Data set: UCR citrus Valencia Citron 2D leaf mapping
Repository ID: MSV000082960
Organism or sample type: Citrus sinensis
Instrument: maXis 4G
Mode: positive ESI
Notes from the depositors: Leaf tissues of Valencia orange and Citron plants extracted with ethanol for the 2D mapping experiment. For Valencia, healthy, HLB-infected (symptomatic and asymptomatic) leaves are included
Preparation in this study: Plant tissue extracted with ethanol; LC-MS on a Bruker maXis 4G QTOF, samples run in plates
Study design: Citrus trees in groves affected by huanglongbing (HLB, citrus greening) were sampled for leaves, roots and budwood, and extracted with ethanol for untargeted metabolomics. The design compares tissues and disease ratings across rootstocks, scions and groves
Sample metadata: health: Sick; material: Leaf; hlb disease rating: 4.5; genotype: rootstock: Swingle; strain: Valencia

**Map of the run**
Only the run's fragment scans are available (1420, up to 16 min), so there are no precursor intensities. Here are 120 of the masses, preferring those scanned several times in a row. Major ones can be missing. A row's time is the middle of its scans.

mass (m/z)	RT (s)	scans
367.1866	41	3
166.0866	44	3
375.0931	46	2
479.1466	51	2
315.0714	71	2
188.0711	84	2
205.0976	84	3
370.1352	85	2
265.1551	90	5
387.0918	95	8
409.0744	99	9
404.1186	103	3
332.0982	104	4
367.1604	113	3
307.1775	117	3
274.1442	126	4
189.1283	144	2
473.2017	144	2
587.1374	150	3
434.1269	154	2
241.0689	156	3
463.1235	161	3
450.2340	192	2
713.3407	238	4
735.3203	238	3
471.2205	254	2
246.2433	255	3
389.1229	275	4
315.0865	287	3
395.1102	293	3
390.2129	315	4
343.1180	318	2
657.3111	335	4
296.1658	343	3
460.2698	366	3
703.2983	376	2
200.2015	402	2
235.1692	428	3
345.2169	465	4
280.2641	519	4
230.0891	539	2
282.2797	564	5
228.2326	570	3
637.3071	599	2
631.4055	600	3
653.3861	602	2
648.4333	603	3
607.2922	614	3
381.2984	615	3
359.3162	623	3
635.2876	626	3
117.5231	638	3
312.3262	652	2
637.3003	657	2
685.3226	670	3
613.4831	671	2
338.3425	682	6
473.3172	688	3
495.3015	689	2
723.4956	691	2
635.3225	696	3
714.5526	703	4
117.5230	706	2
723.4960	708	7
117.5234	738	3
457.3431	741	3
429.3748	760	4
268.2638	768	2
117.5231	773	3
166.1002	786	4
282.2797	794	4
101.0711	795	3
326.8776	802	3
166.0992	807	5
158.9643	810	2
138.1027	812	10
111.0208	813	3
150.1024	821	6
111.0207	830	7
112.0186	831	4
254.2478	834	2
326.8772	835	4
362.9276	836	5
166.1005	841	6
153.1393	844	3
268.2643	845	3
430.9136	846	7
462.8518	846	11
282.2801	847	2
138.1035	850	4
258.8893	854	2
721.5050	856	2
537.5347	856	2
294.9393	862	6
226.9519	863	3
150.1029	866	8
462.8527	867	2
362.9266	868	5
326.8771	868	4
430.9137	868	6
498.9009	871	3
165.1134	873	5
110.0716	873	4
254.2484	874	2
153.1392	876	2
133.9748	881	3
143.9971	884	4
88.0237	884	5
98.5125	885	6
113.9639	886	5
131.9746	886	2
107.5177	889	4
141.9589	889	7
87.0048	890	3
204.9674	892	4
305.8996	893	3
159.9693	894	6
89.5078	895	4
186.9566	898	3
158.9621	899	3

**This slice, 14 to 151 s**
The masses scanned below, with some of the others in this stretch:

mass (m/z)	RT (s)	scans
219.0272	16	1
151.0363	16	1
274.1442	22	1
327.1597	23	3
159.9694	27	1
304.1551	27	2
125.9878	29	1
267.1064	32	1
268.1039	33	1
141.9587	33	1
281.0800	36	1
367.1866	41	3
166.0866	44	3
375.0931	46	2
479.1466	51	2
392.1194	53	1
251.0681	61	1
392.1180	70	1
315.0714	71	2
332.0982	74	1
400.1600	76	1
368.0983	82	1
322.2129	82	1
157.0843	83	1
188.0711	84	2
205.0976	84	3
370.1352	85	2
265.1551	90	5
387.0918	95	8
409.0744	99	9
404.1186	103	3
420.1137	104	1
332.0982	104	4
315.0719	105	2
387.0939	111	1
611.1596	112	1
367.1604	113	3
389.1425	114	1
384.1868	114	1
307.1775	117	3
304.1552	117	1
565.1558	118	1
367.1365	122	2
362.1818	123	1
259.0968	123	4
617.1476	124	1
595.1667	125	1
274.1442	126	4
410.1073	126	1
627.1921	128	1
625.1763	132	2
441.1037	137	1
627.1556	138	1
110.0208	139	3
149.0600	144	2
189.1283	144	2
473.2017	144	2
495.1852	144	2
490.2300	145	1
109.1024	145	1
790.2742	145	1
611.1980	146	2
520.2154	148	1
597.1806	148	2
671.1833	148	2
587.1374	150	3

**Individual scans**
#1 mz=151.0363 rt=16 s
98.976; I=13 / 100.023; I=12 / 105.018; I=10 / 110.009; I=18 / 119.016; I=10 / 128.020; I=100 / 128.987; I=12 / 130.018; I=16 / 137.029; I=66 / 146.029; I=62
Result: No confident match or formula.

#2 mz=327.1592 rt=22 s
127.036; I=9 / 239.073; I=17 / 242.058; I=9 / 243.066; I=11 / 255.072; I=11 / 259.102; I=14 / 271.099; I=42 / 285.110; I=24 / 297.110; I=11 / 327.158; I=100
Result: Ion formula probably C20H23O4+.

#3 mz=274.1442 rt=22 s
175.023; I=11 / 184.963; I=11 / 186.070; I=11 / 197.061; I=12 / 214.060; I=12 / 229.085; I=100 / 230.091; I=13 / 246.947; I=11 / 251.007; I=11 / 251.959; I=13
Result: Ion formula probably C16H20NO3+. Much of the strong signal is not assigned to this ion.

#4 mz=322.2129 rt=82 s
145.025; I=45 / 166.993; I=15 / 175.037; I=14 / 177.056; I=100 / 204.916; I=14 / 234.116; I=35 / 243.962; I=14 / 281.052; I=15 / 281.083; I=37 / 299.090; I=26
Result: Ion formula probably C17H28N3O3+. Much of the strong signal is not assigned to this ion.

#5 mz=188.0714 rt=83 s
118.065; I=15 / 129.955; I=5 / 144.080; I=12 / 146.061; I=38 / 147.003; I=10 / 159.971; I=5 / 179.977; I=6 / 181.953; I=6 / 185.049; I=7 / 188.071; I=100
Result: The ion is C11H10NO2+.

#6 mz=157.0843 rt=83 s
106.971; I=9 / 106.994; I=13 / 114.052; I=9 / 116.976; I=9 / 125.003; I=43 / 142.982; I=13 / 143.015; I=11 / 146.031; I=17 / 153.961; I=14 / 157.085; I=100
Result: Ion formula probably C6H14NaO3+. This ion alone may not settle the call. Much of the strong signal is not assigned to this ion.

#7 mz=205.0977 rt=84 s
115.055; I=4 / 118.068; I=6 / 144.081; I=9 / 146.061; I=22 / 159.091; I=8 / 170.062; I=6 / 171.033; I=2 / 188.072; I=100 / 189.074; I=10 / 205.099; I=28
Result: C11H12N2O2, seen as [M+H]+. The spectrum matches Tryptophan, NC(Cc1c[nH]c2ccccc12)C(=O)O (MSI level 2). The spectrum does not separate it from O=C(O)CNCc1c[nH]c2ccccc12. Belongs to Organoheterocyclic compounds > Indoles and derivatives.
Fragment ions:
  144.081 C10H10N+
  146.061 C9H8NO+
  159.091 C10H11N2+
  188.072 C11H10NO2+
  205.099 precursor

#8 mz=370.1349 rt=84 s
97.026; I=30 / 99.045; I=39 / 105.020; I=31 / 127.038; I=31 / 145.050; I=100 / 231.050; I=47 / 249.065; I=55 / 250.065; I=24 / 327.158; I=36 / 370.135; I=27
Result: Ion formula probably C13H24NO11+.

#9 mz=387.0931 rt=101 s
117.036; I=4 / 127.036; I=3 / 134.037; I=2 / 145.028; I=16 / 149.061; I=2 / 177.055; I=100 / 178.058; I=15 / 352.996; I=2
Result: Ion C16H19O11+, likely [M+H]+ of C16H18O11; structure open. A better scan would help confirm this. Confidence 0.92.
Fragment ions:
  145.028 C9H5O2+
  177.055 C10H9O3+

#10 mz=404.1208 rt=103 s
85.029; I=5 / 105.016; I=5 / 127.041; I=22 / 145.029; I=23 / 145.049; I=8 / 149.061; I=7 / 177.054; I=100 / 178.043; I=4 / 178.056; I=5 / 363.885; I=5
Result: Ion formula probably C16H22NO11+. Confidence 0.75.
Fragment ions:
  85.029 C4H5O2+
  145.029 C9H5O2+
  145.049 C6H9O4+
  177.054 C10H9O3+

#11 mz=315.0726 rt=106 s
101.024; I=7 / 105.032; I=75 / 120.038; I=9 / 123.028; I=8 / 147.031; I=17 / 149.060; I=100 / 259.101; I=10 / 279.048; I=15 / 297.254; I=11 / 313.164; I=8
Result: Ion formula probably C13H15O9+. This ion alone may not settle the call. Confidence 0.70.
Fragment ions:
  101.024 C4H5O3+
  105.032 C7H5O+
  123.028 C3H7O5+
  149.060 C9H9O2+
  279.048 C13H11O7+

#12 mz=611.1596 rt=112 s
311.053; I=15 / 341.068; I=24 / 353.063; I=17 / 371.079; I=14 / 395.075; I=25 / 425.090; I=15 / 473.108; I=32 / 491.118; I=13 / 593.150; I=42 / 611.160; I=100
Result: The ion is C27H31O16+. Confidence 1.00.
Fragment ions:
  311.053 C17H11O6+
  341.068 C18H13O7+
  353.063 C19H13O7+
  425.090 C15H21O14+
  473.108 C23H21O11+
  491.118 C23H23O12+
  593.150 C27H29O15+
  611.160 precursor

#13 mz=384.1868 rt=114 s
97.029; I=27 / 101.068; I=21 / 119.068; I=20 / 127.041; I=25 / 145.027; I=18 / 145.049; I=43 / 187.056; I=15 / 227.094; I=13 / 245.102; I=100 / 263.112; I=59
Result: Ion formula probably C15H30NO10+.

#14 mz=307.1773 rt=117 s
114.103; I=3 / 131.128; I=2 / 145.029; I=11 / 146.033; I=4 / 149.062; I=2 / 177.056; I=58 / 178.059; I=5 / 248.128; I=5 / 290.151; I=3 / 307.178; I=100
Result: Level 3: C15H22N4O3 | [M+H]+ | Feruloyl agmatine or isomer | COc1cc(C=CC(=O)NCCCCN=C(N)N)ccc1O. (Cinnamic acids and derivatives).
Fragment ions:
  114.103 C5H12N3+
  131.128 C5H15N4+
  145.029 C9H5O2+
  177.056 C10H9O3+
  248.128 C14H18NO3+
  290.151 C15H20N3O3+
  307.178 precursor

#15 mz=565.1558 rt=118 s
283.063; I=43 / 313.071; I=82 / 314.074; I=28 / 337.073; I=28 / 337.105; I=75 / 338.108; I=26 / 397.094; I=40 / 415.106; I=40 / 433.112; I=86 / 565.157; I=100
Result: Ion C26H29O14+, likely [M+H]+ of C26H28O14; structure open. Confidence 0.99.
Fragment ions:
  283.063 C9H15O10+
  313.071 C17H13O6+
  337.105 C20H17O5+
  433.112 C21H21O10+
  565.157 precursor

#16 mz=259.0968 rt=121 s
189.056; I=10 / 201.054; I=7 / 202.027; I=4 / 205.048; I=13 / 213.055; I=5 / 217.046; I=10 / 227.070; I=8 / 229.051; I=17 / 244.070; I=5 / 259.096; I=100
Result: The ion is C15H15O4+. Confidence 1.00.
Fragment ions:
  189.056 C11H9O3+
  201.054 C12H9O3+
  205.048 C11H9O4+
  213.055 C13H9O3+
  227.070 C14H11O3+
  229.051 C13H9O4+
  259.096 precursor

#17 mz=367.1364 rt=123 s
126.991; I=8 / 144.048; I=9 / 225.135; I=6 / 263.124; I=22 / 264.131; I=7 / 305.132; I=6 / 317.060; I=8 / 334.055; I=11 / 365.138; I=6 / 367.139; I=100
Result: The ion is C16H24NaO8+. A better scan would help confirm this.

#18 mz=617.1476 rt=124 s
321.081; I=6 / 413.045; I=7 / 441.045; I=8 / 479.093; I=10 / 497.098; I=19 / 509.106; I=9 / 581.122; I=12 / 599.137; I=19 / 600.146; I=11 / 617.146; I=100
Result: Likely Vicenin 2, O=c1cc(-c2ccc(O)cc2)oc2c(C3OC(CO)C(O)C(O)C3O)c(O)c(C3OC(CO)C(O)C(O)C3O)c(O)c12 or a close isomer (C27H30O15, [M+Na]+). Confidence 0.80.
Fragment ions:
  413.045 C18H14NaO10+
  441.045 C19H14NaO11+
  599.137 C27H28NaO14+
  617.146 precursor
Ranked candidates for C27H30O15 [M+Na]+:
  Vicenin 2, O=c1cc(-c2ccc(O)cc2)oc2c(C3OC(CO)C(O)C(O)C3O)c(O)c(C3OC(CO)C(O)C(O)C3O)c(O)c12 (0.44)
  O=c1c(-c2ccc(O)cc2)coc2c(C3OC(CO)C(O)C(O)C3O)c(O)c(C3OC(CO)C(O)C(O)C3O)c(O)c12 (0.26)
  chrysoeriol C-hexoside-C-pentoside, COc1cc(-c2cc(=O)c3c(O)cc(O)c(C4OC(CO)C(O)C(O)C4O)c3o2)cc(C2OC(O)C(O)C2CO)c1O (0.06)
  O=c1c(C2OC(CO)C(O)C(O)C2O)c(-c2ccc(O)cc2)oc2c(C3OC(CO)C(O)C(O)C3O)c(O)cc(O)c12 (0.05)
  O=C(C=Cc1ccc(O)cc1)C1=C(O)C2=C(OC3C2OC(CO)C(O)C3O)C(O)(C2OC(CO)C(O)C(O)C2O)C1=O (0.04)
  none of these (0.15)

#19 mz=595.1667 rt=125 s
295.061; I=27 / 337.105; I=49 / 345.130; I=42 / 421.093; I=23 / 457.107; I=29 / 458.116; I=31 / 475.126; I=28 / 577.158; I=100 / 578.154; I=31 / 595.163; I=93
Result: Appears at about the same time as scan 18, and the two masses fit one molecule, C27H30O15, as [M+Na]+ there and [M+H]+ here. So this ion is probably C27H31O15+.
Fragment ions:
  295.061 C17H11O5+
  337.105 C20H17O5+
  345.130 C19H21O6+
  475.126 C23H23O11+
  577.158 C27H29O14+
  595.163 precursor

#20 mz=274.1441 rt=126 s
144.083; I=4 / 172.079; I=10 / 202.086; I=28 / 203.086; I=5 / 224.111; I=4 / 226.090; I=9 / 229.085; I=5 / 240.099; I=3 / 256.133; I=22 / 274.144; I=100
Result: Ion C16H20NO3+, likely [M+H]+ of C16H19NO3; structure open. Confidence 0.88. Likely class: Quinolines and derivatives.
Fragment ions:
  202.086 C12H12NO2+
  203.086 C16H11+
  229.085 C14H13O3+
  240.099 C15H14NO2+
  256.133 C16H18NO2+
  274.144 precursor
Ranked candidates:
  COc1c(CC2OC2(C)C)c(=O)n(C)c2ccccc12 as [M+H]+ (0.14)
  Edulinine, COc1c(CC(O)C(C)(C)O)c(=O)n(C)c2ccccc12 as [M+H-H2O]+ (0.11)
  Orijanone, COc1c(CC(=O)C(C)C)c(=O)n(C)c2ccccc12 as [M+H]+ (0.11)
  COc1c2c(nc3c(C)cccc13)OC(C(C)(C)O)C2 as [M+H]+ (in silico) (0.06)
  none of these (0.58)

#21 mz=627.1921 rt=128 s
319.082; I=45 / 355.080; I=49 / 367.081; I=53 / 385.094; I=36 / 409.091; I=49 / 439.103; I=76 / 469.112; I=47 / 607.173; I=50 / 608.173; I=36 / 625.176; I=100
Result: The ion is C28H35O16+. A better scan would help confirm this.

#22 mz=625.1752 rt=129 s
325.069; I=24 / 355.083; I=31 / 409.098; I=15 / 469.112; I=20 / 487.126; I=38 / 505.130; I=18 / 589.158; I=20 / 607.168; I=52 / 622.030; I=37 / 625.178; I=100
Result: The ion is C28H33O16+. Confidence 1.00.
Fragment ions:
  325.069 C18H13O6+
  355.083 C19H15O7+
  409.098 C15H21O13+
  505.130 C24H25O12+
  589.158 C28H29O14+
  607.168 C28H31O15+
  625.178 precursor

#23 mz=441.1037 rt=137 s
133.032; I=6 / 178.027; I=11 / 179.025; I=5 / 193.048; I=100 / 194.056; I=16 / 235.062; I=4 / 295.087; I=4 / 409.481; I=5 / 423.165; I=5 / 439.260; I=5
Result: Ion formula probably C19H21O12+. A better scan would help confirm this. Confidence 0.75.
Fragment ions:
  193.048 C10H9O4+

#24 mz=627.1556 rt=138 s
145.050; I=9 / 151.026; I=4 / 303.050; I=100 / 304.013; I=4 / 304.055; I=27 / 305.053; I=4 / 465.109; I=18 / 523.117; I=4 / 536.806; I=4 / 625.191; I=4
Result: Ion C27H31O17+, likely [M+H]+ of C27H30O17; structure open. Confidence 0.87. Likely class: Flavonoids.
Fragment ions:
  145.050 C6H9O4+
  303.050 C15H11O7+
Ranked candidates for C27H30O17 [M+H]+:
  q-Gal-glu, O=c1c(OC2OC(CO)C(O)C(O)C2O)c(-c2ccc(O)c(O)c2)oc2cc(OC3OC(CO)C(O)C(O)C3O)cc(O)c12 (0.41)
  Quercetin-3,4'-O-di-beta-glucoside, O=c1c(OC2OC(CO)C(O)C(O)C2O)c(-c2ccc(OC3OC(CO)C(O)C(O)C3O)c(O)c2)oc2cc(O)cc(O)c12 (0.08)
  Linocinamarin, O=c1c(OC2OC(CO)C(O)C(O)C2O)c(-c2ccc(O)cc2)oc2c(OC3OC(CO)C(O)C(O)C3O)c(O)cc(O)c12 (0.07)
  Quercetin 3-gentiobioside, O=c1c(OC2OC(COC3OC(CO)C(O)C(O)C3O)C(O)C(O)C2O)c(-c2ccc(O)c(O)c2)oc2cc(O)cc(O)c12 (0.04)
  none of these (0.40)

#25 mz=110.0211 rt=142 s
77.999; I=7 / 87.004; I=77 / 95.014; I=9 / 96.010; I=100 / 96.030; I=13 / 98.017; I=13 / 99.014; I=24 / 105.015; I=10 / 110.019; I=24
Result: Reads as inorganic or metal-containing ion. A better scan would help confirm this. Confidence 0.90.

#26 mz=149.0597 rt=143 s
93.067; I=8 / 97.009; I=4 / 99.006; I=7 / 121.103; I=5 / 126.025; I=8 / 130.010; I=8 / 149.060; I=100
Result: Ion formula probably C9H9O2+. A better scan would help confirm this.

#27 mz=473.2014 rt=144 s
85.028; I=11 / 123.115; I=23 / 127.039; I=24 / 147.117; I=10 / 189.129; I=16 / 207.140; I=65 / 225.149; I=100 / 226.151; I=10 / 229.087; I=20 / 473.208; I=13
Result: Ion C22H33O11+, likely [M+H]+ of C22H32O11; structure open. Confidence 0.92.
Fragment ions:
  85.028 C4H5O2+
  127.039 C6H7O3+
  147.117 C11H15+
  189.129 C13H17O+
  225.149 C13H21O3+
  229.087 C14H13O3+

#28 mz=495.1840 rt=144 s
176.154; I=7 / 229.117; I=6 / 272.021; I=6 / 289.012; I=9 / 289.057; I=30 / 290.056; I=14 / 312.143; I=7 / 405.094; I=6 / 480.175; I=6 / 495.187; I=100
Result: Appears at about the same time as scan 27, and the two masses fit one molecule, C22H32O11, as [M+H]+ there and [M+Na]+ here. The ion is then C22H32NaO11+.

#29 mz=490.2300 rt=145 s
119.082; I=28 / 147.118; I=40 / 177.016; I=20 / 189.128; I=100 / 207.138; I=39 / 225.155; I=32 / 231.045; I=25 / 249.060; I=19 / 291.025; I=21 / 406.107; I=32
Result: Comes out with scan 27, and the two masses fit one molecule, C22H32O11, as [M+H]+ there and [M+NH4]+ here. That would make the ion C22H36NO11+.

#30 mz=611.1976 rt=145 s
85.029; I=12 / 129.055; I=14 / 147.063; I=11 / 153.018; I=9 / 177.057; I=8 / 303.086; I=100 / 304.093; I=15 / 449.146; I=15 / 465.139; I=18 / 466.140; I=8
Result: Level 3: C28H34O15 | [M+H]+ | Hesperidin or isomer | COc1ccc(C2CC(=O)c3c(O)cc(OC4OC(COC5OC(C)C(O)C(O)C5O)C(O)C(O)C4O)cc3O2)cc1O The spectrum does not separate it from Neohesperidin (COc1ccc(C2CC(=O)c3c(O)cc(OC4OC(CO)C(O)C(O)C4OC4OC(C)C(O)C(O)C4O)cc3O2)cc1O). Compound class: Phenylpropanoids and polyketides / Flavonoids.
Fragment ions:
  85.029 C4H5O2+
  129.055 C6H9O3+
  153.018 C7H5O4+
  303.086 C16H15O6+
  449.146 C22H25O10+
  465.139 C22H25O11+

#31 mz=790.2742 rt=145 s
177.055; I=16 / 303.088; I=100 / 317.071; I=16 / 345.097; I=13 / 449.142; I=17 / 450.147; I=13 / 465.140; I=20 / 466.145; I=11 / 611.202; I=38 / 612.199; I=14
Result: [M+NH4]+ of C34H44O20; a weak lead is COc1cc(C2CC(=O)c3c(O)cc(OC4OC(CO)C(O)C(O)C4O)cc3O2)ccc1OC1OC(COC2OC(C)C(O)C(O)C2O)C(O)C(O)C1O or something close to it. Confidence 0.51. Likely class: Flavonoids.
Fragment ions:
  177.055 C10H9O3+
  303.088 C16H15O6+
  317.071 C9H17O12+
  345.097 C18H17O7+
  449.142 C22H25O10+
  450.147 C14H28NO15+
  465.140 C22H25O11+
  611.202 C21H39O20+
  612.199 C20H38NO20+

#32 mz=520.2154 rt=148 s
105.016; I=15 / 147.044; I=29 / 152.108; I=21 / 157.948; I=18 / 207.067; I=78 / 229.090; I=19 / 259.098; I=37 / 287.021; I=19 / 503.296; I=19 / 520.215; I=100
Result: Ion C26H34NO10+, likely [M+H]+ of C26H33NO10; structure open. Confidence 0.92. Likely class: Cinnamic acids and derivatives. A better scan would help confirm this.
Fragment ions:
  147.044 C9H7O2+
  152.108 C9H14NO+
  229.090 C7H17O8+
  259.098 C15H15O4+
  520.215 precursor
Ranked candidates for C26H33NO10 [M+H]+:
  CNCCc1ccc(OC2OC(COC(=O)C=Cc3cc(OC)c(O)c(OC)c3)C(O)C(O)C2O)cc1 (in silico) (0.19)
  none of these (0.81)

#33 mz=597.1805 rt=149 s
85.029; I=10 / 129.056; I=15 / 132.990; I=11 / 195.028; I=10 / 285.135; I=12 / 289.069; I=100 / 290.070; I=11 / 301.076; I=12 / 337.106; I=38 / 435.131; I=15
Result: The ion is C27H33O15+. Confidence 1.00. Likely class: Flavonoids.
Fragment ions:
  85.029 C4H5O2+
  129.056 C6H9O3+
  195.028 C9H7O5+
  285.135 C14H21O6+
  289.069 C15H13O6+
  301.076 C9H17O11+
  337.106 C20H17O5+
  435.131 C21H23O10+

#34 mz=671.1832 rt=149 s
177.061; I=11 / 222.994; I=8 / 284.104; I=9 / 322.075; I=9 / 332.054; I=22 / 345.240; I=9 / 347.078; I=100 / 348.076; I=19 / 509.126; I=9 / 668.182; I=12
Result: Ion C29H35O18+, likely [M+H]+ of C29H34O18; structure open. Confidence 0.91.
Fragment ions:
  347.078 C17H15O8+
  509.126 C23H25O13+

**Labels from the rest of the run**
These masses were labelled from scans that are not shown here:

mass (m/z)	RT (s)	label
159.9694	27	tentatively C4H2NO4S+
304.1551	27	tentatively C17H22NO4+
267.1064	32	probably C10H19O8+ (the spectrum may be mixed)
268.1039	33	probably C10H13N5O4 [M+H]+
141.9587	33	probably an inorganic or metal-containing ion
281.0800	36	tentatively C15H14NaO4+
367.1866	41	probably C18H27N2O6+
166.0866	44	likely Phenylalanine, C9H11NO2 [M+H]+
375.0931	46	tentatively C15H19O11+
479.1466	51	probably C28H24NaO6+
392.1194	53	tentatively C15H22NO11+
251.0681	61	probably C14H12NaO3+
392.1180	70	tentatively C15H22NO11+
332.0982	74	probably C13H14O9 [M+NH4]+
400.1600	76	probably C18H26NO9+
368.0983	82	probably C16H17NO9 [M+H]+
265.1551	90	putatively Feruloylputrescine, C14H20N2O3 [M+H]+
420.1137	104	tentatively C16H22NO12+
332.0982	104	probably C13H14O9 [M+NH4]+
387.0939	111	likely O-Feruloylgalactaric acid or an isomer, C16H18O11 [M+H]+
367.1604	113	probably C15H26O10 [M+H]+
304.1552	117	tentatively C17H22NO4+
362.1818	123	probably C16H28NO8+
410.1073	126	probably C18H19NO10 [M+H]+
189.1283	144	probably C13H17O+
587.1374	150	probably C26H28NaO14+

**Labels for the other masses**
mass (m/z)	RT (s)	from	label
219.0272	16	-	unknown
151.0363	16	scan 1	unknown
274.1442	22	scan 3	tentatively C16H20NO3+ (the spectrum may be mixed)
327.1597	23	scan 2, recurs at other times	tentatively C20H23O4+ (perhaps background, or a peak's tail)
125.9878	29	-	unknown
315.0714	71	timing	probably [M+H]+ of the molecule that gives 332.0982 (C13H14O9)
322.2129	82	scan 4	tentatively C17H28N3O3+ (the spectrum may be mixed)
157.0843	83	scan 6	tentatively C6H14NaO3+ (the spectrum may be mixed)
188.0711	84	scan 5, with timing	probably [M+H-NH3]+ of the molecule that gives 205.0976 (putatively Tryptophan or an isomer)
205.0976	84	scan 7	putatively Tryptophan or an isomer, C11H12N2O2 [M+H]+
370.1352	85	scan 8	tentatively C13H24NO11+
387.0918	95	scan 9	probably C16H18O11 [M+H]+
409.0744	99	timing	probably [M+Na]+ of the molecule that gives 387.0918 (C16H18O11)
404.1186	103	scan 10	tentatively C16H22NO11+
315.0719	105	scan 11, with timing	probably [M+H]+ of the molecule that gives 332.0982 (C13H14O9)
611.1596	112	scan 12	C27H31O16+
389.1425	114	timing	probably [M+Na]+ of the molecule that gives 367.1604 (C15H26O10)
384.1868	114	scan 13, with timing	probably [M+NH4]+ of the molecule that gives 367.1604 (C15H26O10)
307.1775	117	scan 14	tentatively Feruloyl agmatine or an isomer, C15H22N4O3 [M+H]+
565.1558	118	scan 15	probably C26H28O14 [M+H]+
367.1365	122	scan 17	probably C16H24NaO8+
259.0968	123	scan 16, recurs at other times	C15H15O4+ (perhaps background, or a peak's tail)
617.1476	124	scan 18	likely Vicenin 2 or an isomer, C27H30O15 [M+Na]+
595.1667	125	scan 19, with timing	probably [M+H]+ of the molecule that gives 617.1476 (likely Vicenin 2 or an isomer)
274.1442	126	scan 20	probably C16H19NO3 [M+H]+
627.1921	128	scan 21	probably C28H35O16+
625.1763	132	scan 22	C28H33O16+
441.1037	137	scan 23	tentatively C19H21O12+
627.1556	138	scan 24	probably C27H30O17 [M+H]+
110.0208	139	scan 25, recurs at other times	probably an inorganic or metal-containing ion (perhaps background, or a peak's tail)
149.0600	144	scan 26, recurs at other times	tentatively C9H9O2+ (perhaps background, or a peak's tail)
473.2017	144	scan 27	probably C22H32O11 [M+H]+
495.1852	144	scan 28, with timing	probably [M+Na]+ of the molecule that gives 473.2017 (C22H32O11)
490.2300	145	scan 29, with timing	probably [M+NH4]+ of the molecule that gives 473.2017 (C22H32O11)
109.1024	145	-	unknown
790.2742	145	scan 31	tentatively COc1cc(C2CC(=O)c3c(O)cc(OC4OC(CO)C(O)C(O)C4O)cc3O2)ccc1OC1OC(COC2OC(C)C(O)C(O)C2O)C(O)C(O)C1O or an isomer, C34H44O20 [M+NH4]+
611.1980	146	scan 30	tentatively Hesperidin or an isomer, C28H34O15 [M+H]+
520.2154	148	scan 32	probably C26H33NO10 [M+H]+
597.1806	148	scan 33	C27H33O15+
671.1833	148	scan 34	probably C29H34O18 [M+H]+

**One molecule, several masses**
- At 74 s, 2 masses probably come from one molecule, C13H14O9: 332.0982 [M+NH4]+ and 315.0714 [M+H]+.
- At 84 s, 2 masses probably come from one molecule, putatively Tryptophan or an isomer (C11H12N2O2): 205.0976 [M+H]+ and 188.0711 [M+H-NH3]+.
- At 95 s, 2 masses probably come from one molecule, C16H18O11: 387.0918 [M+H]+ and 409.0744 [M+Na]+.
- At 104 s, 2 masses probably come from one molecule, C13H14O9: 332.0982 [M+NH4]+ and 315.0719 [M+H]+.
- At 113 s, 3 masses probably come from one molecule, C15H26O10: 367.1604 [M+H]+, 389.1425 [M+Na]+ and 384.1868 [M+NH4]+.
- At 124 s, 2 masses probably come from one molecule, likely Vicenin 2 or an isomer (C27H30O15): 617.1476 [M+Na]+ and 595.1667 [M+H]+.
- At 144 s, 3 masses probably come from one molecule, C22H32O11: 473.2017 [M+H]+, 495.1852 [M+Na]+ and 490.2300 [M+NH4]+.